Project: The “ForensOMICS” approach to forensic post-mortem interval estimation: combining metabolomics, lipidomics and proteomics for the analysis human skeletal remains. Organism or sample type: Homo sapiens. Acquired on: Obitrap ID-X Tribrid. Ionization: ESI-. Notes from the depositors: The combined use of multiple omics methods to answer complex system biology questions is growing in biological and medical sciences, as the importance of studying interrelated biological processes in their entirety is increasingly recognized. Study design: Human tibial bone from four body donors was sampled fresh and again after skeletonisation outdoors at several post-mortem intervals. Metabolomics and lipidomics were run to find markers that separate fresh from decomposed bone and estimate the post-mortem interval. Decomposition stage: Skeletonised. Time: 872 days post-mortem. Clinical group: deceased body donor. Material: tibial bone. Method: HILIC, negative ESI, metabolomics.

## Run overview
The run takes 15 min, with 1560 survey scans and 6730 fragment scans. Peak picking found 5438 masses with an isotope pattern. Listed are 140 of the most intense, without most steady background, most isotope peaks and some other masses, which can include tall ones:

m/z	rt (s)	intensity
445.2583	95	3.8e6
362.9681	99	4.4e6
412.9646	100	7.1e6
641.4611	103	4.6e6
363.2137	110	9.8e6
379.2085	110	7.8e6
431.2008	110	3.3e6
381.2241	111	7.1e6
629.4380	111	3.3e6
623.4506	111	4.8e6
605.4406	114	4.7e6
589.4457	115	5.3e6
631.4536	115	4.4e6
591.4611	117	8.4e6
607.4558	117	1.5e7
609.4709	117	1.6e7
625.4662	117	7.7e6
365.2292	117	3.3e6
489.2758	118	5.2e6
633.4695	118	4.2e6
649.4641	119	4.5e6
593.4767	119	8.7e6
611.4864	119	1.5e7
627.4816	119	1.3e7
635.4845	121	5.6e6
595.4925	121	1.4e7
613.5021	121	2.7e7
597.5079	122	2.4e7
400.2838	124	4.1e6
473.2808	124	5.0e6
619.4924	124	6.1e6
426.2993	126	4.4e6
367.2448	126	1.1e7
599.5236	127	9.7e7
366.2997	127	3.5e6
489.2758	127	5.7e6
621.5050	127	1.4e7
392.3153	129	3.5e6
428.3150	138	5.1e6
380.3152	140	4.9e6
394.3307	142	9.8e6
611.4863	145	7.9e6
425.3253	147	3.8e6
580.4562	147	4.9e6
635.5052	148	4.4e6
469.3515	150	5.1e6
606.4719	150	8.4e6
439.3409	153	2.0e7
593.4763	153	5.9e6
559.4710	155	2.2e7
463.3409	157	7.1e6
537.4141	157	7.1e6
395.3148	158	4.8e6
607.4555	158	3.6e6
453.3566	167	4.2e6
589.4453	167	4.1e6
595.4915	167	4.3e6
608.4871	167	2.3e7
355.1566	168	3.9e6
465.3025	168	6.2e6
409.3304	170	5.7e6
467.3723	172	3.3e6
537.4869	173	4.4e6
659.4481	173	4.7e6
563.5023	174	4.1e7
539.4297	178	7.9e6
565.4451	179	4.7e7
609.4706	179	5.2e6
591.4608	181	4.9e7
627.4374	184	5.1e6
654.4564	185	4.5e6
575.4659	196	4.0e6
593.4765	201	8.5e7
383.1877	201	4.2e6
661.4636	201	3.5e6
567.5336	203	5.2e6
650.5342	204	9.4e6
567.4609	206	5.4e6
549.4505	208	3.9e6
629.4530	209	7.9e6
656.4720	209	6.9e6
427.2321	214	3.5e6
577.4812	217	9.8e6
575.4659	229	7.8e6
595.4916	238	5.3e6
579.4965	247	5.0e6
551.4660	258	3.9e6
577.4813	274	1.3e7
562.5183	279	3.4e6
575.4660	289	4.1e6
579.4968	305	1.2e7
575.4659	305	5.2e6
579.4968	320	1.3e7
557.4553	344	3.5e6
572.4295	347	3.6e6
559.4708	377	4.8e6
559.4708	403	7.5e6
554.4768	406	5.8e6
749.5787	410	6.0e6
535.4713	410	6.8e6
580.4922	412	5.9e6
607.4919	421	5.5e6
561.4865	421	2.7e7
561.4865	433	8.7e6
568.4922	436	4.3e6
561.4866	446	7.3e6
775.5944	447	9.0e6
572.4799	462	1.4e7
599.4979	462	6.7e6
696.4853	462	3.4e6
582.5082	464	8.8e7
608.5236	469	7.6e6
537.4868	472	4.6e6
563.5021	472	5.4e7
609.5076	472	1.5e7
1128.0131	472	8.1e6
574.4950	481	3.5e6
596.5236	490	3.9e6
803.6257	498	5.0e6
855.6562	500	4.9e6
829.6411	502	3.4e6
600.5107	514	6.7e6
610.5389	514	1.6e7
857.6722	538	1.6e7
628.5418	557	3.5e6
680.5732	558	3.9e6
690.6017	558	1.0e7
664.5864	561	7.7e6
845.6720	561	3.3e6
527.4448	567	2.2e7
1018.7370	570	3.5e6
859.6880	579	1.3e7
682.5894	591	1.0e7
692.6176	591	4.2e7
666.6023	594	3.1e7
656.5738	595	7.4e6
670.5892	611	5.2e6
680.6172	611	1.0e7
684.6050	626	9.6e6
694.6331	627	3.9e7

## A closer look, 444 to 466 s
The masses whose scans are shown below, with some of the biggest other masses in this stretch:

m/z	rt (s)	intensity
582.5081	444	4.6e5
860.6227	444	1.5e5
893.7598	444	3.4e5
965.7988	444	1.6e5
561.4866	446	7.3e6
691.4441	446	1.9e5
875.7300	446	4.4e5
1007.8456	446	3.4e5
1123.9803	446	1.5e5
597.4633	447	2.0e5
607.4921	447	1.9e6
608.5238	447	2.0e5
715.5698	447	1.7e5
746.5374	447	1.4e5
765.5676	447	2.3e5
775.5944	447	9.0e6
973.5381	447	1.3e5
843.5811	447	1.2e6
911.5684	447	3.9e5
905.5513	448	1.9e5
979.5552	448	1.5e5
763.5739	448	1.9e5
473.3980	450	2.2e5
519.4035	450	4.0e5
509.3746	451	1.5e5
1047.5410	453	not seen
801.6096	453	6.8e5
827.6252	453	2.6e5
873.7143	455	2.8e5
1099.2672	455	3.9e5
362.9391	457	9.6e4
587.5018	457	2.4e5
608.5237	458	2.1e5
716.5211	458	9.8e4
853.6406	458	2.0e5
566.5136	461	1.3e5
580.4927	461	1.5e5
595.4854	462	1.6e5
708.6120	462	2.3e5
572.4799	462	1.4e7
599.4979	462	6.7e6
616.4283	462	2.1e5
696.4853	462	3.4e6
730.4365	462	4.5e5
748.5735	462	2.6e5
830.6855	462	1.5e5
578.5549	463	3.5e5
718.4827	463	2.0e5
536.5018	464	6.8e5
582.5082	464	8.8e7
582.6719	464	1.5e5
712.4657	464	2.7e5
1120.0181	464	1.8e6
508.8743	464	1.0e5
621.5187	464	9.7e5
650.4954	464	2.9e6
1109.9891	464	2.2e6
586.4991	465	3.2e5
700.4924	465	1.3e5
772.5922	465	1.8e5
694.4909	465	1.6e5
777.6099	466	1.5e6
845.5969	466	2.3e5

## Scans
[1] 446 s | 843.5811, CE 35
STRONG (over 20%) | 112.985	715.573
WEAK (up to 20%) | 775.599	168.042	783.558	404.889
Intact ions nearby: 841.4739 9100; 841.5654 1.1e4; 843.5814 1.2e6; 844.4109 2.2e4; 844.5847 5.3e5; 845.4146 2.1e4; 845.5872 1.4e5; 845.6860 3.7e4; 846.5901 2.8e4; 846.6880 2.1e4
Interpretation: Composition C43H85N2NaO10P-; not identified further. Another ion of the same compound would help confirm this. (p = 0.91).
Peak formulas, by exact mass:
- 112.985 C2H2NaO4-

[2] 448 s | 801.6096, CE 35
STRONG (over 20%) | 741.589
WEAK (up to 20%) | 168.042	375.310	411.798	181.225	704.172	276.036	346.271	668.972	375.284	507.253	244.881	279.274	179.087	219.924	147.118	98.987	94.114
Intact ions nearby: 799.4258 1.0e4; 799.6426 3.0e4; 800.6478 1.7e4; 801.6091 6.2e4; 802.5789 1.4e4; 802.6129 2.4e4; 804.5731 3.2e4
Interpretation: Lipid: SM 38:2;O2 (C43H85N2O6P, [M+HCOO]-). Only the total of carbons and double bonds is known.
Peak formulas, by exact mass:
- 741.589 C42H82N2O6P- (C2H4O2 lost)
- 179.087 C14H11-
- 168.042 C4H11NO4P-
- 147.118 C11H15-

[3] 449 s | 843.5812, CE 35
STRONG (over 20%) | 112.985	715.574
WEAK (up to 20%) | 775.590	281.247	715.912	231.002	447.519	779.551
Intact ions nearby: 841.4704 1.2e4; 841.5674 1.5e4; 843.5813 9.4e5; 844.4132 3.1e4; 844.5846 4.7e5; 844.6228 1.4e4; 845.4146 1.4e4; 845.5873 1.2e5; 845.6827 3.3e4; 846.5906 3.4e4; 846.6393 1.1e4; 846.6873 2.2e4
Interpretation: Composition C43H85N2NaO10P-; not identified further. Another ion of the same compound would help confirm this. (p = 0.95).
Peak formulas, by exact mass:
- 112.985 C2H2NaO4-

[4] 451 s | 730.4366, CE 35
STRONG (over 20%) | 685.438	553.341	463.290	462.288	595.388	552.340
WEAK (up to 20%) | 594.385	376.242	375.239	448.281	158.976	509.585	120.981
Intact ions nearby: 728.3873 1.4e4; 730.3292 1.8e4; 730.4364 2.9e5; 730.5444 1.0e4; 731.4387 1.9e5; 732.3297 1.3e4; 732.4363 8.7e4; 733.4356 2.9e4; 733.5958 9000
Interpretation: Candidate ion formulas, none certain: C37H64NO13- 0.23.

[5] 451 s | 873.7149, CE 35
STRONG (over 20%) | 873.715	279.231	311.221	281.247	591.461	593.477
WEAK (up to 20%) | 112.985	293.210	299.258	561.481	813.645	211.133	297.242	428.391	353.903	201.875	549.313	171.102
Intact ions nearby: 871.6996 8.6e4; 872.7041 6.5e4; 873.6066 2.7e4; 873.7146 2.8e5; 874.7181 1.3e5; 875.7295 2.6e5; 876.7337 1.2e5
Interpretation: Tentative composition C54H97O8-.
Peak formulas, by exact mass:
- 873.715 C54H97O8- precursor
- 593.477 C36H65O6-
- 591.461 C36H63O6-
- 561.481 C36H65O4-
- 311.221 C18H31O4-
- 299.258 C18H35O3-
- 297.242 C18H33O3-
- 293.210 C18H29O3-
- 281.247 C18H33O2-
- 279.231 C18H31O2-
- 211.133 C12H19O3-
- 171.102 C9H15O3-

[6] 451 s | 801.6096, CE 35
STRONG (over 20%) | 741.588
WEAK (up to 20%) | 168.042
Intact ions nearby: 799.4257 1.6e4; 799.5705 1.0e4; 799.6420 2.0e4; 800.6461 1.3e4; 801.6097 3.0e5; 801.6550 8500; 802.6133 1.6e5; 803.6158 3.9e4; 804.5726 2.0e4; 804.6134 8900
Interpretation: [M+HCOO]- of SM 38:2;O2, C43H85N2O6P (rule-based lipid annotation). Only the total of carbons and double bonds is known.
Peak formulas, by exact mass:
- 741.588 C42H82N2O6P- (C2H4O2 lost)
- 168.042 C4H11NO4P-

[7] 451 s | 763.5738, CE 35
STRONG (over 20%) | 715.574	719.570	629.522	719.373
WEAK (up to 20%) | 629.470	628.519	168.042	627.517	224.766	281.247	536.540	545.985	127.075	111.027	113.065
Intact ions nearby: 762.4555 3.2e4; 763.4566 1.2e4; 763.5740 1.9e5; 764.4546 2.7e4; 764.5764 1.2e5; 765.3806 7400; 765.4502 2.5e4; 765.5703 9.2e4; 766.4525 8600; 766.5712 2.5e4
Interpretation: Tentative composition C45H79O9-. Another ion of the same compound would help confirm this.

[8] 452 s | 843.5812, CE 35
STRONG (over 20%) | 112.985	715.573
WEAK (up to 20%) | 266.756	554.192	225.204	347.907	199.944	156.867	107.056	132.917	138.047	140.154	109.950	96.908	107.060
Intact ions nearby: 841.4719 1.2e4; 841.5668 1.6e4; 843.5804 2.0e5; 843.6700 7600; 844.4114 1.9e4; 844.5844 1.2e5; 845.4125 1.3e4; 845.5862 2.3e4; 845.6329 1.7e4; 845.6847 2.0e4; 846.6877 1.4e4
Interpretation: Composition C43H85N2NaO10P-; not identified further. Another ion of the same compound would help confirm this. (p = 0.95).
Peak formulas, by exact mass:
- 112.985 C2H2NaO4-
- 107.060 C6H7N2-

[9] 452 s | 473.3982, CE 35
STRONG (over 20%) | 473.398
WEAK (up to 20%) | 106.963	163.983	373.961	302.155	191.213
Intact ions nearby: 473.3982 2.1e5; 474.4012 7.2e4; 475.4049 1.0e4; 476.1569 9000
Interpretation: Tentative composition C31H53O3-. Another ion of the same compound would help confirm this.

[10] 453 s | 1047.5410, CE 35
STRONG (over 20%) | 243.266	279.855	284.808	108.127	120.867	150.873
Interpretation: Tentative composition C51H83O22-. Some main peaks are unassigned, so the spectrum may be mixed.

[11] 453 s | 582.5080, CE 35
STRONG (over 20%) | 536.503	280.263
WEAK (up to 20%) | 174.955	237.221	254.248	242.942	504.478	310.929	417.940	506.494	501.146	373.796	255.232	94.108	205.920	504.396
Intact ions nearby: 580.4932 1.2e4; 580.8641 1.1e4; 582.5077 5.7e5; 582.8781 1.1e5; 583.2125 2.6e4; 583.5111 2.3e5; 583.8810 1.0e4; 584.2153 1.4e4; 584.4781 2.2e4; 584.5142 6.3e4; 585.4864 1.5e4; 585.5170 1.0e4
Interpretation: Composition C35H68NO5-; not identified further. (p = 1.00). Class: Sphingolipids.
Peak formulas, by exact mass:
- 536.503 C34H66NO3- (CH2O2 lost)
- 504.478 C33H62NO2- (C2H6O3 lost)
- 280.263 C18H34NO-
- 254.248 C16H32NO-
- 237.221 C16H29O-

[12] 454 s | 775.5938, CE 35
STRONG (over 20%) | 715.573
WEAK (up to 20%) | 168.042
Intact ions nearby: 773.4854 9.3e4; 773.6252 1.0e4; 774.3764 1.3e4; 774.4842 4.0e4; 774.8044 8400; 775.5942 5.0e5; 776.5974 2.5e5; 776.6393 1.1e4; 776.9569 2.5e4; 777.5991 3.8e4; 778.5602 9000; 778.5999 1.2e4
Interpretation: [M+HCOO]- of SM 36:1;O2, C41H83N2O6P. (p = 0.98).
Peak formulas, by exact mass:
- 715.573 C40H80N2O6P- (C2H4O2 lost)
- 168.042 C4H11NO4P-

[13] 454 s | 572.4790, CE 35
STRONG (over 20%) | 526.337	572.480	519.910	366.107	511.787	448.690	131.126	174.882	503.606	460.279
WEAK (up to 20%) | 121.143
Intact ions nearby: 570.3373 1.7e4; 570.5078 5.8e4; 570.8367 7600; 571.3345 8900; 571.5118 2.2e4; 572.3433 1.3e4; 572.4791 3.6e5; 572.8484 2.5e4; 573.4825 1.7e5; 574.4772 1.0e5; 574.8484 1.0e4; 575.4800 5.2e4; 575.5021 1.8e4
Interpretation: Tentative composition C34H67ClNO3-. Another ion of the same compound would help confirm this. Some main peaks are unassigned, so the spectrum may be mixed.

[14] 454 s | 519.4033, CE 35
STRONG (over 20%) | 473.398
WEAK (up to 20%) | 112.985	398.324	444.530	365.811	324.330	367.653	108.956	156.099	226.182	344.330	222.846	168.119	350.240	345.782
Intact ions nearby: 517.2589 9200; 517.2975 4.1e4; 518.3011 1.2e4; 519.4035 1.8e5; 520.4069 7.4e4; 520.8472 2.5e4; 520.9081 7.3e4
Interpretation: Comes out with scan 9, and the two masses fit one molecule, C31H54O3, as [M-H]- there and [M+HCOO]- here. The ion is then C32H55O5-.
Peak formulas, by exact mass:
- 473.398 C31H53O3- (CH2O2 lost)

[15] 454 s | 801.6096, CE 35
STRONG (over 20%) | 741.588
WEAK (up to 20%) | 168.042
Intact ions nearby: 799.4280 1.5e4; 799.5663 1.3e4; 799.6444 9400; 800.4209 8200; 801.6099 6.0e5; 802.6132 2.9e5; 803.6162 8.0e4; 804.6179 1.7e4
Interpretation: C44H86N2O8P-; most likely C43H85N2O6P as [M+HCOO]-. No structure assigned. (p = 0.99). Class: Sphingolipids.
Peak formulas, by exact mass:
- 741.588 C42H82N2O6P- (C2H4O2 lost)
- 168.042 C4H11NO4P-

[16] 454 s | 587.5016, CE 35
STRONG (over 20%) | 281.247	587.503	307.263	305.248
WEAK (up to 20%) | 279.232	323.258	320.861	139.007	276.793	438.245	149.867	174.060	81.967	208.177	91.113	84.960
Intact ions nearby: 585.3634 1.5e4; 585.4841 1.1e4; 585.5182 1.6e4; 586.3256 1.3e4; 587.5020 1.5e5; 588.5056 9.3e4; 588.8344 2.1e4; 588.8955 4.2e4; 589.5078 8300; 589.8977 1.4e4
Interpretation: Composition C38H67O4-; not identified further. (p = 0.99). Class: Fatty Acyls.
Peak formulas, by exact mass:
- 587.503 C38H67O4- precursor
- 323.258 C20H35O3-
- 307.263 C20H35O2-
- 305.248 C20H33O2-
- 281.247 C18H33O2-
- 279.232 C18H31O2-

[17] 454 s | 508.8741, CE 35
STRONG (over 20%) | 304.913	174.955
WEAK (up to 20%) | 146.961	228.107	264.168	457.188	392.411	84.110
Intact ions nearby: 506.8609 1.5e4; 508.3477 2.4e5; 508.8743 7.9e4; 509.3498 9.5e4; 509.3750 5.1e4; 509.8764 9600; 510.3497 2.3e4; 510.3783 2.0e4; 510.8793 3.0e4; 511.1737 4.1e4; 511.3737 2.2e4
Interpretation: Reads as inorganic or metal-containing ion. (p = 0.80) The spectrum may be mixed.

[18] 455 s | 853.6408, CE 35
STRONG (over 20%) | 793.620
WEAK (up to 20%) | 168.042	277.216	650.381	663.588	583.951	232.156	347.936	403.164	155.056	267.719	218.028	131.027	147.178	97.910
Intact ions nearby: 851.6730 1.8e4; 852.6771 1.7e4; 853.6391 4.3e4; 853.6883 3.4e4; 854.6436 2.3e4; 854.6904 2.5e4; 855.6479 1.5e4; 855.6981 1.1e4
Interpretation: Tentatively the lipid PE-Cer 44:4;O2 (C46H87N2O6P, [M+CH3COO]-). This scan alone may not settle the call. (p = 0.60).
Peak formulas, by exact mass:
- 793.620 C46H86N2O6P- (C2H4O2 lost)
- 277.216 C18H29O2-
- 168.042 C4H11NO4P-

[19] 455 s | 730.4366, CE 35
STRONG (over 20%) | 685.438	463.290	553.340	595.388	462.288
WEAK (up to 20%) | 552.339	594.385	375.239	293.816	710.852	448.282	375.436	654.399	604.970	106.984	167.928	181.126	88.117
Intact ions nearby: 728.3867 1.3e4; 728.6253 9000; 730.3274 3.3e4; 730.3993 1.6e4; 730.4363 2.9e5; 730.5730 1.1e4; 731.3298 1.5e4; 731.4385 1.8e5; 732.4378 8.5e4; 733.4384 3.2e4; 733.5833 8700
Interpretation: Candidate ion formulas, none certain: C37H64NO13- 0.26.

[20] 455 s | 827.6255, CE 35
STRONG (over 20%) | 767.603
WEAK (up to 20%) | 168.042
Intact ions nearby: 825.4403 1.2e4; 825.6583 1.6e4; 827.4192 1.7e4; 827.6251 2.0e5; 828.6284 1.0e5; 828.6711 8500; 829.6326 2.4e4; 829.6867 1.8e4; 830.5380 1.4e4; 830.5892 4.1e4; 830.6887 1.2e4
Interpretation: sphingomyelin; SM 40:3;O2; C45H87N2O6P; [M+HCOO]-. Only the total of carbons and double bonds is known.
Peak formulas, by exact mass:
- 767.603 C44H84N2O6P- (C2H4O2 lost)
- 168.042 C4H11NO4P-

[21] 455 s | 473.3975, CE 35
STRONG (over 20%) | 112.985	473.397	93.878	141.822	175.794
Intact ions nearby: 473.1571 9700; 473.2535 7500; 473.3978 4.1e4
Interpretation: Tentative composition C31H53O3-. Another ion of the same compound would help confirm this. Some main peaks are unassigned, so the spectrum may be mixed.

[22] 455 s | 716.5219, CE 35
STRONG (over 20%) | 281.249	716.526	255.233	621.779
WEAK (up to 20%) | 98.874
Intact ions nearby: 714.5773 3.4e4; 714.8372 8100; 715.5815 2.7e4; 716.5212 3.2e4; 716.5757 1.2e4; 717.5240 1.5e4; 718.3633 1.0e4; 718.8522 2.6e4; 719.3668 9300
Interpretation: Likely the lipid PE 34:1 (C39H76NO8P, [M-H]-). (p = 0.72).
Peak formulas, by exact mass:
- 716.526 C39H75NO8P- precursor
- 281.249 C18H33O2-
- 255.233 C16H31O2-

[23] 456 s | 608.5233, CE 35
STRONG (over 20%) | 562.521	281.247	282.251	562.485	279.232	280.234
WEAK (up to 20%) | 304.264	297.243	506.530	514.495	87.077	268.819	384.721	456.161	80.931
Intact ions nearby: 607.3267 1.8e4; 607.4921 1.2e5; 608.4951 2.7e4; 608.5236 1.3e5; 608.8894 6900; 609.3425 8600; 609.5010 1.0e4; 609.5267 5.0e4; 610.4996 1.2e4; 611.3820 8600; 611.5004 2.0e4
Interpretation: Tentative composition C37H70NO5-. (p = 0.87). Class: Sphingolipids.
Peak formulas, by exact mass:
- 562.521 C36H68NO3- (CH2O2 lost)
- 562.485 C35H64NO4- (C2H6O lost)
- 514.495 C35H64NO- (C2H6O4 lost)
- 506.530 C34H68NO- (C3H2O4 lost)
- 304.264 C20H34NO-
- 297.243 C18H33O3-
- 281.247 C18H33O2-
- 279.232 C18H31O2-

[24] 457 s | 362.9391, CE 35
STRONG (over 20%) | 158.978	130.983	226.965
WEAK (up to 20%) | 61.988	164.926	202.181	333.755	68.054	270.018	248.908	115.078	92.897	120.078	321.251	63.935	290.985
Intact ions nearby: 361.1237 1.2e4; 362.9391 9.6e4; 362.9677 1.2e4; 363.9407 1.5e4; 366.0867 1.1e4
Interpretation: Reads as inorganic or metal-containing ion. (p = 0.80)

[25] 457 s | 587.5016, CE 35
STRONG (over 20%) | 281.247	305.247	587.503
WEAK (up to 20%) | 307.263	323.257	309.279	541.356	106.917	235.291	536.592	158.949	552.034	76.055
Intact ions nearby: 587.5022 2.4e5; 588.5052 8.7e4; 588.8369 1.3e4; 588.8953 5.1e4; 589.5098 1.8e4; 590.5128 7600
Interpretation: Composition C38H67O4-; not identified further. (p = 0.99). Class: Fatty Acyls.
Peak formulas, by exact mass:
- 587.503 C38H67O4- precursor
- 323.257 C20H35O3-
- 309.279 C20H37O2-
- 307.263 C20H35O2-
- 305.247 C20H33O2-
- 281.247 C18H33O2-

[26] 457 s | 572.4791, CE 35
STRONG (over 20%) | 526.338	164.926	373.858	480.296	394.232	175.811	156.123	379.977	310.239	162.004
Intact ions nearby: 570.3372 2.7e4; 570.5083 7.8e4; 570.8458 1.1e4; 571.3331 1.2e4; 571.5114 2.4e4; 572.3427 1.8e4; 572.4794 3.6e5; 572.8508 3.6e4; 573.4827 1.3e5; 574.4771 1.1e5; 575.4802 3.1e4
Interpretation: Tentative composition C34H67ClNO3-. Another ion of the same compound would help confirm this. Some main peaks are unassigned, so the spectrum may be mixed.

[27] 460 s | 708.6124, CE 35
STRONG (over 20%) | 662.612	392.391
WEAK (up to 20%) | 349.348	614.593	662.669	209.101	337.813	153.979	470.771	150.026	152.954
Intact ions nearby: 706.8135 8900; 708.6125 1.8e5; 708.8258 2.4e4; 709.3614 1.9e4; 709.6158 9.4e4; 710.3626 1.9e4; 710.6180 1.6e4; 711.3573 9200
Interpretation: Tentative composition C43H82NO6-. (p = 0.65).
Peak formulas, by exact mass:
- 662.612 C42H80NO4- (CH2O2 lost)
- 392.391 C26H50NO-
- 349.348 C24H45O-
- 209.101 C8H17O6-

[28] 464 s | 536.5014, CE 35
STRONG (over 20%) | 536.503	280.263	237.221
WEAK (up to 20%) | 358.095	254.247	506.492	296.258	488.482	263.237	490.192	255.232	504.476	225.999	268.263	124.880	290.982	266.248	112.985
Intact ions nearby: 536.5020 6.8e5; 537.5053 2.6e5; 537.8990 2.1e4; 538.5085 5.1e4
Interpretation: Elutes with scan 11, and together they fit one molecule, C34H67NO3, as [M+HCOO]- there and [M-H]- here. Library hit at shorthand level: Cer 34:1;O2 | C34H67NO3 | [M-H]-. Sum composition; the individual chains are not resolved. Belongs to ceramide.
Peak formulas, by exact mass:
- 536.503 C34H66NO3- precursor
- 506.492 C33H64NO2- (CH2O lost)
- 504.476 C33H62NO2- (CH4O lost)
- 488.482 C33H62NO- (CH4O2 lost)
- 296.258 C18H34NO2-
- 280.263 C18H34NO-
- 263.237 C18H31O-
- 255.232 C16H31O2-
- 254.247 C16H32NO-
- 237.221 C16H29O-

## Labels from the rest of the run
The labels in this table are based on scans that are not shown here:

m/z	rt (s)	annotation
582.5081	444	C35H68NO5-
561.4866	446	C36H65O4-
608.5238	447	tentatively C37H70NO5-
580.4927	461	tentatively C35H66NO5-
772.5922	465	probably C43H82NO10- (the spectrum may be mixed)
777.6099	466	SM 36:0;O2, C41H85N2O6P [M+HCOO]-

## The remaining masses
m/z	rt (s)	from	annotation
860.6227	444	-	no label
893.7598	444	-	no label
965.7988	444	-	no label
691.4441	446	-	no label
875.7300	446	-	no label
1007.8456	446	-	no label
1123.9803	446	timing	probably [2M-H]- of the molecule that gives 561.4866 (C36H66O4)
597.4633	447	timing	probably [M+Cl]- of the molecule that gives 561.4866 (C36H66O4)
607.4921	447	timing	probably [M+HCOO]- of the molecule that gives 561.4866 (C36H66O4)
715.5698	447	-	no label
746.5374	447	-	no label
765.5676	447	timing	probably [M+Cl]- of the molecule that gives 775.5944 (SM 36:1;O2)
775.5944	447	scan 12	SM 36:1;O2, C41H83N2O6P [M+HCOO]-
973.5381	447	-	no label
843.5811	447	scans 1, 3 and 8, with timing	probably [M+HCOO+HCOONa]- of the molecule that gives 775.5944 (SM 36:1;O2)
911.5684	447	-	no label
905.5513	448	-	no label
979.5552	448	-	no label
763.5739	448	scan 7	tentatively C45H79O9-
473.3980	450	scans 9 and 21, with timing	probably [M-H]- of the molecule that gives 519.4035 (tentatively C31H54O3)
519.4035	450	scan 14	tentatively C32H55O5-, which with 473.3980 and 509.3746 fits [M+HCOO]- of C31H54O3
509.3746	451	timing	probably [M+Cl]- of the molecule that gives 519.4035 (tentatively C31H54O3)
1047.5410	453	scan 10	tentatively C51H83O22- (the spectrum may be mixed) (not in the survey scan, so doubtful)
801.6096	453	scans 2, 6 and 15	SM 38:2;O2, C43H85N2O6P [M+HCOO]-
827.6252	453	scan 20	SM 40:3;O2, C45H87N2O6P [M+HCOO]-
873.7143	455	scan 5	tentatively C54H97O8-
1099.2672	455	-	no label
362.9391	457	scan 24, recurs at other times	probably an inorganic or metal-containing ion (perhaps background, or a peak's tail)
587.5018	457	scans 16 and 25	C38H67O4-
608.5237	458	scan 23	tentatively C37H70NO5-
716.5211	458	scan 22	likely PE 34:1, C39H76NO8P [M-H]-
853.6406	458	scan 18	tentatively PE-Cer 44:4;O2, C46H87N2O6P [M+CH3COO]-
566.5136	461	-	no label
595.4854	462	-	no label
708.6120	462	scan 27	tentatively C43H82NO6-
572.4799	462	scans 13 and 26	tentatively C34H67ClNO3- (the spectrum may be mixed)
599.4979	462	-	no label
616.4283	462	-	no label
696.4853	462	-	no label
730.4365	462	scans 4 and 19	no label
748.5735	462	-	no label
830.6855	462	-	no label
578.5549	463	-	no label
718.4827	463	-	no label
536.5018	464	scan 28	putatively Cer 34:1;O2, C34H67NO3 [M-H]-
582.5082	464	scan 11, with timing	probably [M+HCOO]- of the molecule that gives 536.5018 (putatively Cer 34:1;O2)
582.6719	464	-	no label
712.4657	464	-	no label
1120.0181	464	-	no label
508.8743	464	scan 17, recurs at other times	probably an inorganic or metal-containing ion (perhaps background, or a peak's tail)
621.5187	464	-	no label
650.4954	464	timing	probably [M+CF3COO]- of the molecule that gives 536.5018 (putatively Cer 34:1;O2)
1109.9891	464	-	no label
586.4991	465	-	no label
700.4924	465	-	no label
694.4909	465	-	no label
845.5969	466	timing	probably [M+HCOO+HCOONa]- of the molecule that gives 777.6099 (SM 36:0;O2)

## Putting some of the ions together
- At 446 s, 4 masses probably come from one molecule, C36H66O4: 561.4866 [M-H]-, 607.4921 [M+HCOO]-, 597.4633 [M+Cl]- and 1123.9803 [2M-H]-.
- At 447 s, 3 masses probably come from one molecule, SM 36:1;O2 (C41H83N2O6P): 775.5944 [M+HCOO]-, 765.5676 [M+Cl]- and 843.5811 [M+HCOO+HCOONa]-.
- At 450 s, 3 masses probably come from one molecule, C31H54O3: 519.4035 [M+HCOO]-, 473.3980 [M-H]- and 509.3746 [M+Cl]-.
- At 464 s, 3 masses probably come from one molecule, putatively Cer 34:1;O2 (C34H67NO3): 536.5018 [M-H]-, 582.5082 [M+HCOO]- and 650.4954 [M+CF3COO]-.
- At 466 s, 2 masses probably come from one molecule, SM 36:0;O2 (C41H85N2O6P): 777.6099 [M+HCOO]- and 845.5969 [M+HCOO+HCOONa]-.